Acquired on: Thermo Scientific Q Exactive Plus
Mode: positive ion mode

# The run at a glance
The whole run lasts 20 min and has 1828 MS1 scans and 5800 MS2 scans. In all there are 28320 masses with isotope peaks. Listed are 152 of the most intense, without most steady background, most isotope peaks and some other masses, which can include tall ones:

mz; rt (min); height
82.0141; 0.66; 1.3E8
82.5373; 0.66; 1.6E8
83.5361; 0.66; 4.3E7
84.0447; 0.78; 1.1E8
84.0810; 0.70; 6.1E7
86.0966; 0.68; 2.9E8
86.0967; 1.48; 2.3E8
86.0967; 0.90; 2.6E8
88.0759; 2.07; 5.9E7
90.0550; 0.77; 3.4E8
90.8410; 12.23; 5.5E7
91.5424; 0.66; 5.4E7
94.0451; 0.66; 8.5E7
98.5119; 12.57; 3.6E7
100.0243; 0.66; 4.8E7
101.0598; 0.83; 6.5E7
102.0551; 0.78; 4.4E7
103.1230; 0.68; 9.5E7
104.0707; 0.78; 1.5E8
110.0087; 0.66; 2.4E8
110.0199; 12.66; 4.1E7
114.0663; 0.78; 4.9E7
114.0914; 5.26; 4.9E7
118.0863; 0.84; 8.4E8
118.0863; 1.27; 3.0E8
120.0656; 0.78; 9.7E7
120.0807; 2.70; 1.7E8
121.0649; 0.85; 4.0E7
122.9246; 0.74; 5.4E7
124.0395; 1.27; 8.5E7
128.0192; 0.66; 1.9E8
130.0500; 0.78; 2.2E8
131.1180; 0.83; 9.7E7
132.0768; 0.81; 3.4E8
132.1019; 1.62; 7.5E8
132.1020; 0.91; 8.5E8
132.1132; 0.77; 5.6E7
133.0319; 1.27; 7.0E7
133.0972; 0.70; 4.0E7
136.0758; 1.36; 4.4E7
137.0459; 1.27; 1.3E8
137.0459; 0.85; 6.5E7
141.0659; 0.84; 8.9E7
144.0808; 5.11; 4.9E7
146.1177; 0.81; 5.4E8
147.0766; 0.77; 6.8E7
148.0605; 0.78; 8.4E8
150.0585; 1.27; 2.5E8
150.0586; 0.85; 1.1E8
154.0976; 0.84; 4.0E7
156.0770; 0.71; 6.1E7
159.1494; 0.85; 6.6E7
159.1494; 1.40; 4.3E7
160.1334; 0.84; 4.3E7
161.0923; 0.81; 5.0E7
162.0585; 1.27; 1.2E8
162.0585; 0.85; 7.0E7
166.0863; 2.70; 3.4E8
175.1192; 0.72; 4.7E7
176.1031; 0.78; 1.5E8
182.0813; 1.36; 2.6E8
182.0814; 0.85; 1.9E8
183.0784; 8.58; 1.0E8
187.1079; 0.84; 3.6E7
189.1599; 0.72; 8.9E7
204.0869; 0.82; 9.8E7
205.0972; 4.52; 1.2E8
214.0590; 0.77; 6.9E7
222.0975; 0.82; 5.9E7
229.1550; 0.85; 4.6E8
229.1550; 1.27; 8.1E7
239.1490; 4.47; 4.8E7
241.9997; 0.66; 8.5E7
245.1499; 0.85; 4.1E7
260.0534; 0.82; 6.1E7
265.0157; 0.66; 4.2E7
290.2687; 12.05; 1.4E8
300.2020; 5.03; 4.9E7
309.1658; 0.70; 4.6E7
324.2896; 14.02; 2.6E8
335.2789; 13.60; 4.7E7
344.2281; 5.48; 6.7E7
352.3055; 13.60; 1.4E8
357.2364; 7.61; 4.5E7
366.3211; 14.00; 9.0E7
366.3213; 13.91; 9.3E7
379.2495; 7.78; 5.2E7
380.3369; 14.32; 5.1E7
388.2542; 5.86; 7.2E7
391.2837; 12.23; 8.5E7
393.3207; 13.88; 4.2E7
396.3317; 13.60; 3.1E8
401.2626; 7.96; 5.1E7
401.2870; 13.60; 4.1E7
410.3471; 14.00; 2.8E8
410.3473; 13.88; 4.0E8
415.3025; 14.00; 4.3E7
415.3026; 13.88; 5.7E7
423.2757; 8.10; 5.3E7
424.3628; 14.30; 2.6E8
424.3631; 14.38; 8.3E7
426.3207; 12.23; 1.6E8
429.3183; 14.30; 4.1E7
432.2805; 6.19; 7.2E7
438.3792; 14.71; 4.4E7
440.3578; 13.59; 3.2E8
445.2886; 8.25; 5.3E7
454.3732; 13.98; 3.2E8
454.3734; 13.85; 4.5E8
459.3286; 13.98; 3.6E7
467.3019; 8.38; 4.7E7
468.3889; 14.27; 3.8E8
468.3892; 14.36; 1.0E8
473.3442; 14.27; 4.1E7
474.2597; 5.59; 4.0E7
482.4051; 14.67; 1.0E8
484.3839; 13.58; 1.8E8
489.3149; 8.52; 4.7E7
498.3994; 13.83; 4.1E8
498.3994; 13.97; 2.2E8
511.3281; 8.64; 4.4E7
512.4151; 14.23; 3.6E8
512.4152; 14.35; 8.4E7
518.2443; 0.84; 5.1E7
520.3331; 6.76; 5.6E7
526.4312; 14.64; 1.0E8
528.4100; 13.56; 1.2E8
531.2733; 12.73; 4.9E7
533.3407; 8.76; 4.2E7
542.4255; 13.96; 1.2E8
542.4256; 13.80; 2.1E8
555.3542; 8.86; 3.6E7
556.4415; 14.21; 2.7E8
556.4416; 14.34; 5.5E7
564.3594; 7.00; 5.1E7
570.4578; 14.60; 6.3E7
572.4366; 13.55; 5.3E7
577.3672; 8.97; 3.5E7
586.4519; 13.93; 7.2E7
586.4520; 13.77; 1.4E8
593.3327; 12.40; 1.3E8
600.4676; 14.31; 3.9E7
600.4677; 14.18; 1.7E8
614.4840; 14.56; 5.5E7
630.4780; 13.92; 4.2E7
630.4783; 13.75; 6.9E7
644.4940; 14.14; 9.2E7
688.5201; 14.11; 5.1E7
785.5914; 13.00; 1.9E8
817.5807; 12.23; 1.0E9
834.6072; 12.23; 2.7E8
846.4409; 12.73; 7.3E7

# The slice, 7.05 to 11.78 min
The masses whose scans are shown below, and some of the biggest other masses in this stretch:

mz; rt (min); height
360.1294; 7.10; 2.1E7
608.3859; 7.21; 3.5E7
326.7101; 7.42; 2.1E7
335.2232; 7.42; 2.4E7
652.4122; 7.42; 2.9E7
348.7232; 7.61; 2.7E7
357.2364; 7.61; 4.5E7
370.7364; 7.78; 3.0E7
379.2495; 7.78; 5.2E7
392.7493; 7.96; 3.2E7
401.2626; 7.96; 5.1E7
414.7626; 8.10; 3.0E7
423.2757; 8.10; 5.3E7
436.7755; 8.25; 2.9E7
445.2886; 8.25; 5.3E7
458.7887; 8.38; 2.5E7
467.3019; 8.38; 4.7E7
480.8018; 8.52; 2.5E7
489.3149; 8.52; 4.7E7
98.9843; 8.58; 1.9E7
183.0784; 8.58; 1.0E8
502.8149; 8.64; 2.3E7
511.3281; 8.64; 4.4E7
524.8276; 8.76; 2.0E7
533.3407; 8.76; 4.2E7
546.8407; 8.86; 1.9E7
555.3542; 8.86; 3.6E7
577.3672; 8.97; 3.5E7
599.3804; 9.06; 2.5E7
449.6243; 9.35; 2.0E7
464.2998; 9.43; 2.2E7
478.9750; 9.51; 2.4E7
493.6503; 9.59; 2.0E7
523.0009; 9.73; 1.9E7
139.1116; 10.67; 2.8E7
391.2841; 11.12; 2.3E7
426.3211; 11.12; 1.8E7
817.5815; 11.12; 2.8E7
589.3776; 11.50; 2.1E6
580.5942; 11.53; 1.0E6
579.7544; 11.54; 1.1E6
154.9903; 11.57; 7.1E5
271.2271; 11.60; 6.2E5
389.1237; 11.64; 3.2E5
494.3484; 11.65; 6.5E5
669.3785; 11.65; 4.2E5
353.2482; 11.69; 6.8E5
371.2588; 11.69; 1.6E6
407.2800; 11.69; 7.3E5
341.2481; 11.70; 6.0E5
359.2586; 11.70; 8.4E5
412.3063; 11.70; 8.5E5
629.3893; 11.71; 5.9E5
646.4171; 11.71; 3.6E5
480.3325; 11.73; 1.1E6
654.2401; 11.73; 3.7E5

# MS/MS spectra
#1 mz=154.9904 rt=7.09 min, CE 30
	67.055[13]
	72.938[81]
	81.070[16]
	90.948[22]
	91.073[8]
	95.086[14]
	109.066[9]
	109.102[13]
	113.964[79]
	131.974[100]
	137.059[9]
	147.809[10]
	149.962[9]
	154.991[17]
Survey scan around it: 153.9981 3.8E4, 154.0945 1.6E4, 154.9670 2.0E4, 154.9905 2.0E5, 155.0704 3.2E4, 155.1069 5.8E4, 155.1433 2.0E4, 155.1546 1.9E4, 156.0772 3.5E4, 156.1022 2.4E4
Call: Likely inorganic or metal-containing ion. Confidence 0.80.

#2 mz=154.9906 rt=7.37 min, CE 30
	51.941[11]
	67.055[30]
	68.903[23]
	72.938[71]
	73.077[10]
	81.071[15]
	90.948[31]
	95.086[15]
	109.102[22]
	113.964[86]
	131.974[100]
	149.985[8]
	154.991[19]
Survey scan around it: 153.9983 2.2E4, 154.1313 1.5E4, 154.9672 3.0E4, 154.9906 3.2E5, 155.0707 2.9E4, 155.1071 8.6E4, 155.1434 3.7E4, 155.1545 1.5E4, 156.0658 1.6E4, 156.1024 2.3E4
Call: Likely inorganic or metal-containing ion. Confidence 0.80.

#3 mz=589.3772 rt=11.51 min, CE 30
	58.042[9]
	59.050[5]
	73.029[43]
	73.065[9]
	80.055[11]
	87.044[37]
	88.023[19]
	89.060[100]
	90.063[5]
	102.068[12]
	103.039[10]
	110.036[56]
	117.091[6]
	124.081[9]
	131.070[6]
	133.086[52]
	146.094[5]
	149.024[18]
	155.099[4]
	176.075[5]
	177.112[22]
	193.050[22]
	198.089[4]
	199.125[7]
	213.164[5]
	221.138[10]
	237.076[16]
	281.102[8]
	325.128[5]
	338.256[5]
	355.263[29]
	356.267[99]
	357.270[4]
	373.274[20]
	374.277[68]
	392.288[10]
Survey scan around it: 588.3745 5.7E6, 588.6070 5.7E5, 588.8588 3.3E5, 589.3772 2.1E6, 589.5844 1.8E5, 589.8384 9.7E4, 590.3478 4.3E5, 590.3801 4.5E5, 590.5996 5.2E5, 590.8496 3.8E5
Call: Ion C30H54NO10+, likely [M+NH4]+ of C30H50O10; structure open. What was isolated is the M+1 isotope of that ion. Confidence 0.92.

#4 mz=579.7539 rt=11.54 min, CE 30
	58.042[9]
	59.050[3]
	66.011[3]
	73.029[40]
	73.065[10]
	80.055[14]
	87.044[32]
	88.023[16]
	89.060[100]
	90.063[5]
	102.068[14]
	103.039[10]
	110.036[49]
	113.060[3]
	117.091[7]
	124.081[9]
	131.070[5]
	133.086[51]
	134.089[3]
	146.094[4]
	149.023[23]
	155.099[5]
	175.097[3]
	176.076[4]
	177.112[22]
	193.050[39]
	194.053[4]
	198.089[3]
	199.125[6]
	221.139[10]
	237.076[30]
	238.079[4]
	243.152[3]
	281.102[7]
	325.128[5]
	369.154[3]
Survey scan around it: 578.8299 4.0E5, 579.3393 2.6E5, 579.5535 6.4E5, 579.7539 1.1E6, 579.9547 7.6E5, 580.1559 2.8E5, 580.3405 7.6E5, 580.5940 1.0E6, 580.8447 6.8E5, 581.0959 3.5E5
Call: Fragments with one fitting formula: 117.091 C6H13O2+, 103.039 C4H7O3+, 89.060 C4H9O2+, 87.044 C4H7O2+, 73.065 C4H9O+, 73.029 C3H5O2+. Commonly read as 89.060 (polyethylene glycol unit), though other structures fit. No formula scored well. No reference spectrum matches. The spectrum may be mixed.

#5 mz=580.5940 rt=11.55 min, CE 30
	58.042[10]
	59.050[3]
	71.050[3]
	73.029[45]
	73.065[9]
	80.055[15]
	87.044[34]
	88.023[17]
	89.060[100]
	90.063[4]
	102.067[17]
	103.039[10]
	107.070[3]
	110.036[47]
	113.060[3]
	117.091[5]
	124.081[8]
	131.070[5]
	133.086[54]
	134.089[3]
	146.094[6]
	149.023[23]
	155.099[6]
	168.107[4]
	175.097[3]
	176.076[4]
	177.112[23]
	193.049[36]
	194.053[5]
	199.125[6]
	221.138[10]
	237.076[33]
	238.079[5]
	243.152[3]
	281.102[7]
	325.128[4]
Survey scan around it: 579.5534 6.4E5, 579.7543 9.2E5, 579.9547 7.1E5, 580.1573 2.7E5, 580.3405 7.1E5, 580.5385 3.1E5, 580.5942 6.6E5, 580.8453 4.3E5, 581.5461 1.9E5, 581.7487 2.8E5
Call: Fragments with one fitting formula: 117.091 C6H13O2+, 103.039 C4H7O3+, 89.060 C4H9O2+, 87.044 C4H7O2+, 73.065 C4H9O+, 73.029 C3H5O2+. Commonly read as 89.060 (polyethylene glycol unit), though other structures fit. No formula scored well. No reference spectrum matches. The spectrum may be mixed.

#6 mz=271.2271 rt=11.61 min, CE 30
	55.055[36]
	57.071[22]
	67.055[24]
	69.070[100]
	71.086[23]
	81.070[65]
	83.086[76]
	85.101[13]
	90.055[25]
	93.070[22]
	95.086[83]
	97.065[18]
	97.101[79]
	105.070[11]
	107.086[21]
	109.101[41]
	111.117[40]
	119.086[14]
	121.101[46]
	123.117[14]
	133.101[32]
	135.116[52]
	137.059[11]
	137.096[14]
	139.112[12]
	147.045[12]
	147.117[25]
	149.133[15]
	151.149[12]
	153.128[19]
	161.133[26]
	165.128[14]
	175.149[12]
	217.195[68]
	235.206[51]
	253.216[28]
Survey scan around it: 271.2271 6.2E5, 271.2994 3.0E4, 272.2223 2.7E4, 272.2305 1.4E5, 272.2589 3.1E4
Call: The ion is C16H31O3+. Confidence 1.00. Class: Fatty Acyls.
Fragment ions: m/z 253.216 C16H29O2+ loss of H2O; m/z 235.206 C16H27O+ loss of 2 H2O; m/z 217.195 C16H25+ loss of 3 H2O; m/z 175.149 C13H19+; m/z 153.128 C10H17O+; m/z 151.149 C11H19+; m/z 149.133 C11H17+; m/z 147.117 C11H15+; m/z 139.112 C9H15O+; m/z 137.096 C9H13O+; m/z 135.116 C10H15+; m/z 123.117 C9H15+; m/z 121.101 C9H13+; m/z 119.086 C9H11+; m/z 111.117 C8H15+; m/z 109.101 C8H13+; m/z 107.086 C8H11+; m/z 105.070 C8H9+; m/z 97.101 C7H13+; m/z 97.065 C6H9O+; m/z 95.086 C7H11+; m/z 93.070 C7H9+; m/z 85.101 C6H13+; m/z 83.086 C6H11+; m/z 81.070 C6H9+; m/z 71.086 C5H11+; m/z 69.070 C5H9+; m/z 67.055 C5H7+; m/z 57.071 C4H9+; m/z 55.055 C4H7+

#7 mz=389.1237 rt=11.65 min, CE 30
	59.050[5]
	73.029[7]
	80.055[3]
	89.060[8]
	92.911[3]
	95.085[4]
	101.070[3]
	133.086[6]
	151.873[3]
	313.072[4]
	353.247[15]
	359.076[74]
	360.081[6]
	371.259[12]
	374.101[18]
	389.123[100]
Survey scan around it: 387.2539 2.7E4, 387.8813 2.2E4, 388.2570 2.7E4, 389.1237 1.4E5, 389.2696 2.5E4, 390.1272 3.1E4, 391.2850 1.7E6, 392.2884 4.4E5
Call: Ion C20H21O8+, likely [M+H]+ of C20H20O8; structure open. Confidence 0.97. Class: Flavonoids.
Fragment ions: m/z 389.123 C20H21O8+ precursor; m/z 374.101 C19H18O8+•; m/z 359.076 C18H15O8+ loss of C2H6; m/z 313.072 C17H13O6+ loss of C3H8O2; m/z 95.085 C7H11+; m/z 89.060 C4H9O2+; m/z 73.029 C3H5O2+; m/z 59.050 C3H7O+

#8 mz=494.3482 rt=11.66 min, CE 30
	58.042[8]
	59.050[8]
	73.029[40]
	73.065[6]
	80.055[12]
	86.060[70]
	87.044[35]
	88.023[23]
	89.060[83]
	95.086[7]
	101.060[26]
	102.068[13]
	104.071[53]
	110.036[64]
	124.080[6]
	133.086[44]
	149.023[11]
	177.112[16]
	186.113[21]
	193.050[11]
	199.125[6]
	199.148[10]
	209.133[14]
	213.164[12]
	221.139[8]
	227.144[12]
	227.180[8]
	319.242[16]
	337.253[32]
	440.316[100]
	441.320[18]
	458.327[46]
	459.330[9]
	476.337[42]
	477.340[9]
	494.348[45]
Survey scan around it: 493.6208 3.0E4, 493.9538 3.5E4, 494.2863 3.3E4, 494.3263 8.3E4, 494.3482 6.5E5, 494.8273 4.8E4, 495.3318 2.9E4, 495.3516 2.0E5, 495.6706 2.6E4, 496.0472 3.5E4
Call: The ion is C28H48NO6+. Confidence 1.00. Class: Steroids and steroid derivatives.
Fragment ions: m/z 494.348 C28H48NO6+ precursor; m/z 476.337 C28H46NO5+ loss of H2O; m/z 458.327 C28H44NO4+ loss of 2 H2O; m/z 440.316 C28H42NO3+ loss of 3 H2O; m/z 227.180 C17H23+; m/z 227.144 C16H19O+; m/z 213.164 C16H21+; m/z 209.133 C16H17+; m/z 199.148 C15H19+; m/z 193.050 C10H9O4+; m/z 186.113 C9H16NO3+; m/z 149.023 C8H5O3+; m/z 110.036 C6H6O2+•; m/z 104.071 C4H10NO2+; m/z 101.060 C5H9O2+; m/z 95.086 C7H11+; m/z 87.044 C4H7O2+; m/z 86.060 C4H8NO+; m/z 73.065 C4H9O+; m/z 73.029 C3H5O2+; m/z 59.050 C3H7O+

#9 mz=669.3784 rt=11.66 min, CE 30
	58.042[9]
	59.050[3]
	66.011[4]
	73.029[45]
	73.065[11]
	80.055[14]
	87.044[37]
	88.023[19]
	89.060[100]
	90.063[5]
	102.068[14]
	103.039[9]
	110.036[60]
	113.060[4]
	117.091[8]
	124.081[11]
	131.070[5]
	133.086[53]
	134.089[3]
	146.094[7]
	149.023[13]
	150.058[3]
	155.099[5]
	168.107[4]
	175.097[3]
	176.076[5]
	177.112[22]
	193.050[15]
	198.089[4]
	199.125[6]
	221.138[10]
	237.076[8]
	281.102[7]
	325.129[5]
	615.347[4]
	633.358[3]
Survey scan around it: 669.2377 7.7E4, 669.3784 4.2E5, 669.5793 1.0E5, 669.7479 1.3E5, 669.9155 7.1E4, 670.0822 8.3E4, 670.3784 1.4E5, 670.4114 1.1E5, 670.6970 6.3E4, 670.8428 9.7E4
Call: Fragments with one fitting formula: 117.091 C6H13O2+, 103.039 C4H7O3+, 89.060 C4H9O2+, 87.044 C4H7O2+, 73.065 C4H9O+, 73.029 C3H5O2+. Commonly read as 89.060 (polyethylene glycol unit), though other structures fit. No formula scored well. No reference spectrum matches. The spectrum may be mixed.

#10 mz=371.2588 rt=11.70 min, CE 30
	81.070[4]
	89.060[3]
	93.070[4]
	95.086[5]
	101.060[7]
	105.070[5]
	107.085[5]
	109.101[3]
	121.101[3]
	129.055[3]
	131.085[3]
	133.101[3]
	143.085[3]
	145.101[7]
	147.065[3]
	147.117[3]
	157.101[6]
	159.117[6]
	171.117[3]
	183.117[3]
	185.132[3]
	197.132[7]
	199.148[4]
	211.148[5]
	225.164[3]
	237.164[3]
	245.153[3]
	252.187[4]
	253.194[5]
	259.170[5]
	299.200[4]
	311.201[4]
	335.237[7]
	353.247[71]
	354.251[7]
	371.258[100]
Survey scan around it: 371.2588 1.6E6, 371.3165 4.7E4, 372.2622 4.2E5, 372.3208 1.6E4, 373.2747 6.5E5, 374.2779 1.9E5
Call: Level 3: related to the [M+H-2H2O]+ ion of Cygnocholic acid, CC(CCC(=O)O)C1CC(O)C2C3C(O)CC4CC(O)CCC4(C)C3CCC12C, with -H2 (-2.0157 Da). Ion formula C24H35O3+. The formula is firmer than the structure.
Fragment ions: m/z 371.258 C24H35O3+ precursor; m/z 353.247 C24H33O2+ loss of H2O; m/z 335.237 C24H31O+ loss of 2 H2O; m/z 311.201 C21H27O2+ loss of C3H8O; m/z 299.200 C20H27O2+ loss of C4H8O; m/z 259.170 C17H23O2+; m/z 253.194 C19H25+; m/z 245.153 C16H21O2+; m/z 237.164 C18H21+; m/z 225.164 C17H21+; m/z 211.148 C16H19+; m/z 199.148 C15H19+; m/z 197.132 C15H17+; m/z 185.132 C14H17+; m/z 183.117 C14H15+; m/z 171.117 C13H15+; m/z 159.117 C12H15+; m/z 157.101 C12H13+; m/z 147.117 C11H15+; m/z 145.101 C11H13+; m/z 143.085 C11H11+; m/z 131.085 C10H11+; m/z 121.101 C9H13+; m/z 109.101 C8H13+; m/z 107.085 C8H11+; m/z 105.070 C8H9+; m/z 95.086 C7H11+; m/z 93.070 C7H9+

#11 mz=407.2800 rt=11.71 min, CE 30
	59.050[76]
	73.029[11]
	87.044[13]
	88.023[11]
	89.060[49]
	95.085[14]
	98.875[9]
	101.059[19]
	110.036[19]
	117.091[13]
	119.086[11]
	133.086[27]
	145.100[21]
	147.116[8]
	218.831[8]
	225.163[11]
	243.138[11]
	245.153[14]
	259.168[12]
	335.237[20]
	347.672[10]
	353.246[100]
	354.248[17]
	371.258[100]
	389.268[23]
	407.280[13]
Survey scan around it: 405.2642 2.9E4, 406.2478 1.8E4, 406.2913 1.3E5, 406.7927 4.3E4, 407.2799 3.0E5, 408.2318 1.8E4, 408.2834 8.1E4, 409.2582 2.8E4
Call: Tentative composition C24H39O5+. Confidence 0.76. Class: Steroids and steroid derivatives.
Fragment ions: m/z 407.280 C24H39O5+ precursor; m/z 389.268 C24H37O4+ loss of H2O; m/z 371.258 C24H35O3+ loss of 2 H2O; m/z 353.246 C24H33O2+ loss of 3 H2O; m/z 335.237 C24H31O+; m/z 259.168 C17H23O2+; m/z 245.153 C16H21O2+; m/z 147.116 C11H15+; m/z 119.086 C9H11+; m/z 117.091 C6H13O2+; m/z 110.036 C6H6O2+•; m/z 101.059 C5H9O2+; m/z 95.085 C7H11+; m/z 87.044 C4H7O2+; m/z 73.029 C3H5O2+; m/z 59.050 C3H7O+

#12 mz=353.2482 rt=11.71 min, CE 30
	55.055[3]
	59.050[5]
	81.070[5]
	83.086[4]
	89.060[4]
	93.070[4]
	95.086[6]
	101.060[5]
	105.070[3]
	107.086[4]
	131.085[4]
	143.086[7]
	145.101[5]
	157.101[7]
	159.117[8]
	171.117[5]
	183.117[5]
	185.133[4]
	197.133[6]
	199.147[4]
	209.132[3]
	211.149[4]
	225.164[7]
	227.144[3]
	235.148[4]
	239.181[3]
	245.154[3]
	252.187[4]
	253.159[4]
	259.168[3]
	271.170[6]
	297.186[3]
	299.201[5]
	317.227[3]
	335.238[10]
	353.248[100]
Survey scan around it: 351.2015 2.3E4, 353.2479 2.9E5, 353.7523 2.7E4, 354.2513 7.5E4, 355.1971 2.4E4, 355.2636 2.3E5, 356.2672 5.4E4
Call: The ion is C24H33O2+. Confidence 0.99. Class: Steroids and steroid derivatives.
Fragment ions: m/z 353.248 C24H33O2+ precursor; m/z 335.238 C24H31O+ loss of H2O; m/z 317.227 C24H29+ loss of 2 H2O; m/z 299.201 C20H27O2+ loss of C4H6; m/z 297.186 C20H25O2+ loss of C4H8; m/z 271.170 C18H23O2+ loss of C6H10; m/z 259.168 C17H23O2+ loss of C7H10; m/z 253.159 C18H21O+; m/z 252.187 C19H24+•; m/z 245.154 C16H21O2+; m/z 239.181 C18H23+; m/z 235.148 C18H19+; m/z 227.144 C16H19O+; m/z 225.164 C17H21+; m/z 211.149 C16H19+; m/z 209.132 C16H17+; m/z 197.133 C15H17+; m/z 185.133 C14H17+; m/z 183.117 C14H15+; m/z 171.117 C13H15+; m/z 159.117 C12H15+; m/z 157.101 C12H13+; m/z 145.101 C11H13+; m/z 143.086 C11H11+; m/z 131.085 C10H11+; m/z 107.086 C8H11+; m/z 105.070 C8H9+; m/z 101.060 C5H9O2+; m/z 95.086 C7H11+; m/z 93.070 C7H9+; m/z 83.086 C6H11+; m/z 81.070 C6H9+; m/z 59.050 C3H7O+; m/z 55.055 C4H7+

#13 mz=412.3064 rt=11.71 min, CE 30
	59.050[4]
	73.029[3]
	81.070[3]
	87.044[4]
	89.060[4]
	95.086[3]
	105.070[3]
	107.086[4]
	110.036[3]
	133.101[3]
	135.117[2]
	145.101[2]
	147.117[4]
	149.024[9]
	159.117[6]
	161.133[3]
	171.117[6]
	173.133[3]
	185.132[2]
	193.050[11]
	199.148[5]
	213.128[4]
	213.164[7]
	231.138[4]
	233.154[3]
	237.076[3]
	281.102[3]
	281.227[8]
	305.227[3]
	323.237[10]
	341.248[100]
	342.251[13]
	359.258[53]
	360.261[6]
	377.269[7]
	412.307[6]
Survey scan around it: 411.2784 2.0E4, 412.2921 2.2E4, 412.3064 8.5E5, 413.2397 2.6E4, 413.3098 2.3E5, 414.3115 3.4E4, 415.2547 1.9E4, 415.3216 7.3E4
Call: Likely Norcholic acid, CC(CC(=O)O)C1CCC2C3C(O)CC4CC(O)CCC4(C)C3CC(O)C12C or a close isomer (C23H38O5, [M+NH4]+). Confidence 0.75. Class: Steroids and steroid derivatives.
Possible structures for C23H38O5 [M+NH4]+ (probability): Norcholic acid, CC(CC(=O)O)C1CCC2C3C(O)CC4CC(O)CCC4(C)C3CC(O)C12C (0.28); CC(CCC(=O)O)C1CCC2C1C(O)CC1C2C(O)CC2CC(O)CCC21C (0.07); CC(CCC(=O)O)C1CCC2C3C(O)CC4CC(O)CCC4C3CC(O)C12C (0.05); Noravicholic acid, CC(CC(=O)O)C1C(O)CC2C3C(O)CC4CC(O)CCC4(C)C3CCC21C (0.03); other (0.57)
Fragment ions: m/z 412.307 C23H42NO5+ precursor; m/z 377.269 C23H37O4+ loss of H2O + NH3; m/z 359.258 C23H35O3+ loss of 2 H2O + NH3; m/z 341.248 C23H33O2+; m/z 323.237 C23H31O+; m/z 281.227 C21H29+; m/z 213.164 C16H21+; m/z 213.128 C15H17O+; m/z 199.148 C15H19+; m/z 193.050 C10H9O4+; m/z 171.117 C13H15+; m/z 159.117 C12H15+; m/z 149.024 C8H5O3+; m/z 59.050 C3H7O+

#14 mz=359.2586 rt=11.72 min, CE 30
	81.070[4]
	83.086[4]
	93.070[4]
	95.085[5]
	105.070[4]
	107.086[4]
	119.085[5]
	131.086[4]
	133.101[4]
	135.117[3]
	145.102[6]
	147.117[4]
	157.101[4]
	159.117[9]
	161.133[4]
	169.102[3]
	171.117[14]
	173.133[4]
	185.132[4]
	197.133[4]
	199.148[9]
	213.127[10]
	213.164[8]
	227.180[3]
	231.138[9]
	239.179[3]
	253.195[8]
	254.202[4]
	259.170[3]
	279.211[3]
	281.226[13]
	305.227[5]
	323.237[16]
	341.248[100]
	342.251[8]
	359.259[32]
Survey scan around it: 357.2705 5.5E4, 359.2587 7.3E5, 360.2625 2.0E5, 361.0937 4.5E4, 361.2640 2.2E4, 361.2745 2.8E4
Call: Comes out with scan 13, and the two masses fit one molecule, C23H38O5, as [M+NH4]+ there and [M+H-2H2O]+ here. The ion is then C23H35O3+.
Fragment ions: m/z 359.259 C23H35O3+ precursor; m/z 341.248 C23H33O2+ loss of H2O; m/z 323.237 C23H31O+ loss of 2 H2O; m/z 305.227 C23H29+ loss of 3 H2O; m/z 281.226 C21H29+ loss of C2H6O3; m/z 253.195 C19H25+; m/z 231.138 C15H19O2+; m/z 213.164 C16H21+; m/z 213.127 C15H17O+; m/z 199.148 C15H19+; m/z 185.132 C14H17+; m/z 171.117 C13H15+; m/z 161.133 C12H17+; m/z 159.117 C12H15+; m/z 145.102 C11H13+; m/z 119.085 C9H11+; m/z 107.086 C8H11+; m/z 105.070 C8H9+; m/z 95.085 C7H11+; m/z 81.070 C6H9+

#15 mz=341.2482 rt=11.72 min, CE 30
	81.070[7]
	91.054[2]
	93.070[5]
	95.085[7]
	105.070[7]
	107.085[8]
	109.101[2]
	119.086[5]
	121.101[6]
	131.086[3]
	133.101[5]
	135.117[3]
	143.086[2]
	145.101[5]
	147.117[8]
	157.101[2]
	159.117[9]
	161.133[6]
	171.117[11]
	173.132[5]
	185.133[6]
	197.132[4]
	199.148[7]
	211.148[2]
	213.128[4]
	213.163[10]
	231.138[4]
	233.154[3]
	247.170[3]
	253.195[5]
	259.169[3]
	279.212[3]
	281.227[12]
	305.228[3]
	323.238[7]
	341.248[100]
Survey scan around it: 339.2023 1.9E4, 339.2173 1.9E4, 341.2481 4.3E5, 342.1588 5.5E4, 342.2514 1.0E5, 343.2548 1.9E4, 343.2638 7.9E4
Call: Elutes with scan 13, which has this ion among its fragments, so it may be a piece formed before the scan. Going by this scan only: The ion is C23H33O2+. Confidence 1.00. Class: Steroids and steroid derivatives.
Fragment ions: m/z 341.248 C23H33O2+ precursor; m/z 323.238 C23H31O+ loss of H2O; m/z 281.227 C21H29+ loss of C2H4O2; m/z 279.212 C21H27+ loss of C2H6O2; m/z 259.169 C17H23O2+ loss of C6H10; m/z 253.195 C19H25+ loss of C4H8O2; m/z 247.170 C16H23O2+ loss of C7H10; m/z 233.154 C15H21O2+; m/z 231.138 C15H19O2+; m/z 213.163 C16H21+; m/z 213.128 C15H17O+; m/z 211.148 C16H19+; m/z 199.148 C15H19+; m/z 197.132 C15H17+; m/z 185.133 C14H17+; m/z 173.132 C13H17+; m/z 171.117 C13H15+; m/z 161.133 C12H17+; m/z 159.117 C12H15+; m/z 157.101 C12H13+; m/z 147.117 C11H15+; m/z 145.101 C11H13+; m/z 143.086 C11H11+; m/z 135.117 C10H15+; m/z 131.086 C10H11+; m/z 121.101 C9H13+; m/z 119.086 C9H11+; m/z 109.101 C8H13+; m/z 107.085 C8H11+; m/z 105.070 C8H9+; m/z 95.085 C7H11+; m/z 93.070 C7H9+; m/z 91.054 C7H7+; m/z 81.070 C6H9+

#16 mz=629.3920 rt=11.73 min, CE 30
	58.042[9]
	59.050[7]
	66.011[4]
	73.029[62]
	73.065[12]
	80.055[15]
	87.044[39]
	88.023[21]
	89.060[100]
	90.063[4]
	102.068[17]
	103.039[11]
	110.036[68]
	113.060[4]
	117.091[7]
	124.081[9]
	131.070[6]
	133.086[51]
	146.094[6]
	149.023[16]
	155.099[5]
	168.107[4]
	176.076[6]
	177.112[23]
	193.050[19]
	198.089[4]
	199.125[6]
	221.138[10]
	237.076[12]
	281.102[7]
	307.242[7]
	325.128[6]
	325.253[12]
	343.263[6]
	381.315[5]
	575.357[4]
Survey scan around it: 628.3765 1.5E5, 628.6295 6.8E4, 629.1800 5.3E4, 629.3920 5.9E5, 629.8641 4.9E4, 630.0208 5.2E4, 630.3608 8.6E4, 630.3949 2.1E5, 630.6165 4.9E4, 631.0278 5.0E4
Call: Fragments with one fitting formula: 131.070 C6H11O3+, 117.091 C6H13O2+, 103.039 C4H7O3+, 89.060 C4H9O2+, 87.044 C4H7O2+, 73.065 C4H9O+, 73.029 C3H5O2+, 59.050 C3H7O+. Commonly read as 89.060 (polyethylene glycol unit), though other structures fit. Tentative formulas, best first: C33H57O11+ 0.21. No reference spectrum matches. The spectrum may be mixed.

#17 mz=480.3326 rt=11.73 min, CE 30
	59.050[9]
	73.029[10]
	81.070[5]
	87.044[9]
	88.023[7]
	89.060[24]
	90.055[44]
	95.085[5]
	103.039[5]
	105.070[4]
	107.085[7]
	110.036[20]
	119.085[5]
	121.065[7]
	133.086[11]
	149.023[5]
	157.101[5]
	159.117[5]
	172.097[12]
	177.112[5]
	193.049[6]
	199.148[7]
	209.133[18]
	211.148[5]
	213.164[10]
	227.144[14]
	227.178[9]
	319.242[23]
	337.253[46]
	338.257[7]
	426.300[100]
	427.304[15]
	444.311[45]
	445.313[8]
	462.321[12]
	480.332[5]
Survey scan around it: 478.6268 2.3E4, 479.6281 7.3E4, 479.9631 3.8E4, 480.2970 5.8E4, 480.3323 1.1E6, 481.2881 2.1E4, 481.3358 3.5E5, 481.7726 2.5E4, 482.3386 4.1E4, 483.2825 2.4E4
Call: Ala-CA, CC(NC(=O)CCC(C)C1CCC2C3C(O)CC4CC(O)CCC4(C)C3CC(O)C12C)C(=O)O or a close isomer (C27H45NO6, [M+H]+). Confidence 0.91. Class: Steroids and steroid derivatives.
Possible structures for C27H45NO6 [M+H]+ (probability): Ala-CA, CC(NC(=O)CCC(C)C1CCC2C3C(O)CC4CC(O)CCC4(C)C3CC(O)C12C)C(=O)O (0.11); CC(CCC(=O)NCCC(=O)O)C1CCC2C3C(O)CC4CC(O)CCC4(C)C3CC(O)C12C (0.03); other (0.86)
Fragment ions: m/z 480.332 C27H46NO6+ precursor; m/z 462.321 C27H44NO5+ loss of H2O; m/z 444.311 C27H42NO4+ loss of 2 H2O; m/z 426.300 C27H40NO3+ loss of 3 H2O; m/z 337.253 C24H33O+; m/z 319.242 C24H31+; m/z 227.144 C16H19O+; m/z 213.164 C16H21+; m/z 211.148 C16H19+; m/z 209.133 C16H17+; m/z 199.148 C15H19+; m/z 193.049 C10H9O4+; m/z 172.097 C8H14NO3+; m/z 159.117 C12H15+; m/z 157.101 C12H13+; m/z 149.023 C8H5O3+; m/z 121.065 C8H9O+; m/z 119.085 C9H11+; m/z 110.036 C6H6O2+•; m/z 107.085 C8H11+; m/z 105.070 C8H9+; m/z 103.039 C4H7O3+; m/z 95.085 C7H11+; m/z 90.055 C3H8NO2+; m/z 87.044 C4H7O2+; m/z 81.070 C6H9+; m/z 73.029 C3H5O2+; m/z 59.050 C3H7O+

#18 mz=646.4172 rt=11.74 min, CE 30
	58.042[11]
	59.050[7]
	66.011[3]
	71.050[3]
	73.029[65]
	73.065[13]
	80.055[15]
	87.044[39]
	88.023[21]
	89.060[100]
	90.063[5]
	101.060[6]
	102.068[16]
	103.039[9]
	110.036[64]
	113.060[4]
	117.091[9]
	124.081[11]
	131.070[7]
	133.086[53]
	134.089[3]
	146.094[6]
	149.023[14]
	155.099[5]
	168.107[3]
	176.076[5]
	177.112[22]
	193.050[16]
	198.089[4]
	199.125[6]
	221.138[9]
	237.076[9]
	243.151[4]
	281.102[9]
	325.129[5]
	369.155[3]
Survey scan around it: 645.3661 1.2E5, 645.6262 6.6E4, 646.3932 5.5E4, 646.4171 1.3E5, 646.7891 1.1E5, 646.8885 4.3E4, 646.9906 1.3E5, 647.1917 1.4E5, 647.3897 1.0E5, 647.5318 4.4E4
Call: Tentative formulas, best first: C33H60NO11+ 0.59. Under C33H60NO11+: assigned product ions: 325.129 C16H21O7+, 281.102 C14H17O6+, 237.076 C12H13O5+, 221.138 C10H21O5+, 193.050 C10H9O4+, 177.112 C8H17O4+, 149.023 C8H5O3+, 131.070 C6H11O3+, 117.091 C6H13O2+, 113.060 C6H9O2+, 103.039 C4H7O3+, 101.060 C5H9O2+, 89.060 C4H9O2+, 87.044 C4H7O2+, 73.065 C4H9O+, 73.029 C3H5O2+, 59.050 C3H7O+. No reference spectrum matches. The spectrum may be mixed.

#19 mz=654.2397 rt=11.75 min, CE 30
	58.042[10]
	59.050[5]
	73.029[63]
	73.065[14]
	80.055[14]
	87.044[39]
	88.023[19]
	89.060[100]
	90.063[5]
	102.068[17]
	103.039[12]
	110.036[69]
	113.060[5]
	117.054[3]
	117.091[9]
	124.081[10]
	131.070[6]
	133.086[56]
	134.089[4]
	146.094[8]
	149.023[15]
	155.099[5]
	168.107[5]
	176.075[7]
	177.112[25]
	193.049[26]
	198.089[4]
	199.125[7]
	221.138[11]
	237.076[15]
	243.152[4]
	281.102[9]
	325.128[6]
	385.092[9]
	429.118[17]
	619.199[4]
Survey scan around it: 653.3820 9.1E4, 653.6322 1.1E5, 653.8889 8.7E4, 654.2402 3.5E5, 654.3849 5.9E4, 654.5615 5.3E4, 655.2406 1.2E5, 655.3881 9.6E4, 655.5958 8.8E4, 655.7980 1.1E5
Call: Tentative formulas, best first: C30H40NO15+ 0.77. If right, neutral C30H36O15, [M+NH4]+. Under C30H40NO15+: fragments: 429.118 C22H21O9+, 385.092 C20H17O8+, 325.128 C16H21O7+, 281.102 C14H17O6+, 237.076 C12H13O5+, 221.138 C10H21O5+, 193.049 C10H9O4+, 177.112 C8H17O4+, 149.023 C8H5O3+, 131.070 C6H11O3+, 117.091 C6H13O2+, 113.060 C6H9O2+, 103.039 C4H7O3+, 89.060 C4H9O2+, 87.044 C4H7O2+, 73.065 C4H9O+, 73.029 C3H5O2+, 59.050 C3H7O+. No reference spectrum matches. The spectrum may be mixed.

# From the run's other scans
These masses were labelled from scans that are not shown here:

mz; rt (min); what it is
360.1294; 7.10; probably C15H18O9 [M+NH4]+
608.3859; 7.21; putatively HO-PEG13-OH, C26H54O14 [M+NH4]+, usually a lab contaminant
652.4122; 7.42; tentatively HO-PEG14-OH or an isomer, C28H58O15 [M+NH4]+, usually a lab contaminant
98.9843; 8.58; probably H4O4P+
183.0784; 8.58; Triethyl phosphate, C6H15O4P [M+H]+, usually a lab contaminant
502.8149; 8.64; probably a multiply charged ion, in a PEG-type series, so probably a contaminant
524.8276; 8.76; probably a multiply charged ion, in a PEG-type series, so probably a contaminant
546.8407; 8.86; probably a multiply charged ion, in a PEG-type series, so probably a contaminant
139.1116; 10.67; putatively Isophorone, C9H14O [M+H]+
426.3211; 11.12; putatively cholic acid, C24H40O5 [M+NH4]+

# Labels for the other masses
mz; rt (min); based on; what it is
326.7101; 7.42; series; probably an ethoxylated polymer, one of a series 44.026 Da apart in neutral mass
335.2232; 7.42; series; probably an ethoxylated polymer, one of a series 44.026 Da apart in neutral mass
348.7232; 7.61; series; probably an ethoxylated polymer, one of a series 44.026 Da apart in neutral mass
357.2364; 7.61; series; probably an ethoxylated polymer, one of a series 44.026 Da apart in neutral mass
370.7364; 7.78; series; probably an ethoxylated polymer, one of a series 44.026 Da apart in neutral mass
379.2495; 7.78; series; probably an ethoxylated polymer, one of a series 44.026 Da apart in neutral mass
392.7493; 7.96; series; probably an ethoxylated polymer, one of a series 44.026 Da apart in neutral mass
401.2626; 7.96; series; probably an ethoxylated polymer, one of a series 44.026 Da apart in neutral mass
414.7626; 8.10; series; probably an ethoxylated polymer, one of a series 44.026 Da apart in neutral mass
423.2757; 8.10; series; probably an ethoxylated polymer, one of a series 44.026 Da apart in neutral mass
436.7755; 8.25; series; probably an ethoxylated polymer, one of a series 44.026 Da apart in neutral mass
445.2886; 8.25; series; probably an ethoxylated polymer, one of a series 44.026 Da apart in neutral mass
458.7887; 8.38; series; probably an ethoxylated polymer, one of a series 44.026 Da apart in neutral mass
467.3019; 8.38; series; probably an ethoxylated polymer, one of a series 44.026 Da apart in neutral mass
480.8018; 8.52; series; probably an ethoxylated polymer, one of a series 44.026 Da apart in neutral mass
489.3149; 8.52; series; probably an ethoxylated polymer, one of a series 44.026 Da apart in neutral mass
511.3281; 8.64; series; probably an ethoxylated polymer, one of a series 44.026 Da apart in neutral mass
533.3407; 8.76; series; probably an ethoxylated polymer, one of a series 44.026 Da apart in neutral mass
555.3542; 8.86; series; probably an ethoxylated polymer, one of a series 44.026 Da apart in neutral mass
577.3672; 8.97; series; probably an ethoxylated polymer, one of a series 44.026 Da apart in neutral mass
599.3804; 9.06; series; probably an ethoxylated polymer, one of a series 44.026 Da apart in neutral mass
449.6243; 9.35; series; probably an ethoxylated polymer, one of a series 44.026 Da apart in neutral mass
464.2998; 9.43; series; probably an ethoxylated polymer, one of a series 44.026 Da apart in neutral mass
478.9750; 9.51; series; probably an ethoxylated polymer, one of a series 44.026 Da apart in neutral mass
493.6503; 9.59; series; probably an ethoxylated polymer, one of a series 44.026 Da apart in neutral mass
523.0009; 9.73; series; probably an ethoxylated polymer, one of a series 44.026 Da apart in neutral mass
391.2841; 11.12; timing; probably [M+H-H2O]+ of the molecule that gives 426.3211 (putatively cholic acid)
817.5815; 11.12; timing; probably [2M+H]+ of the molecule that gives 426.3211 (putatively cholic acid)
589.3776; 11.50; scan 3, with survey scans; probably an isotope peak of 588.3746
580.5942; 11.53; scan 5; not assigned
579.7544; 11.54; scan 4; not assigned
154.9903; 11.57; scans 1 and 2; probably an inorganic or metal-containing ion
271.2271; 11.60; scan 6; C16H31O3+
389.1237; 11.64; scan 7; probably C20H20O8 [M+H]+
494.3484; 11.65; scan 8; C28H48NO6+
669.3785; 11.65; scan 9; not assigned
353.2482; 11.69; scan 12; C24H33O2+
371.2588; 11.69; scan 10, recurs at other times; C24H35O3+ (perhaps background, or a peak's tail)
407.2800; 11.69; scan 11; tentatively C24H39O5+
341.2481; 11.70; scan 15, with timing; C23H33O2+, probably an in-source fragment of the molecule that gives 412.3063 (likely Norcholic acid or an isomer)
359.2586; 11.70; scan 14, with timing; probably [M+H-2H2O]+ of the molecule that gives 412.3063 (likely Norcholic acid or an isomer)
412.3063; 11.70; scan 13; likely Norcholic acid or an isomer, C23H38O5 [M+NH4]+
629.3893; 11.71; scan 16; not assigned
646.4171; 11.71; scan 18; not assigned
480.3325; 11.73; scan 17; Ala-CA or an isomer, C27H45NO6 [M+H]+
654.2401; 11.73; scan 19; not assigned

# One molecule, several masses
- At 11.12 min, 3 masses probably come from one molecule, putatively cholic acid (C24H40O5): 426.3211 [M+NH4]+, 391.2841 [M+H-H2O]+ and 817.5815 [2M+H]+.
- At 11.70 min, 3 masses probably come from one molecule, likely Norcholic acid or an isomer (C23H38O5): 412.3063 [M+NH4]+, 359.2586 [M+H-2H2O]+ and 341.2481 fragment.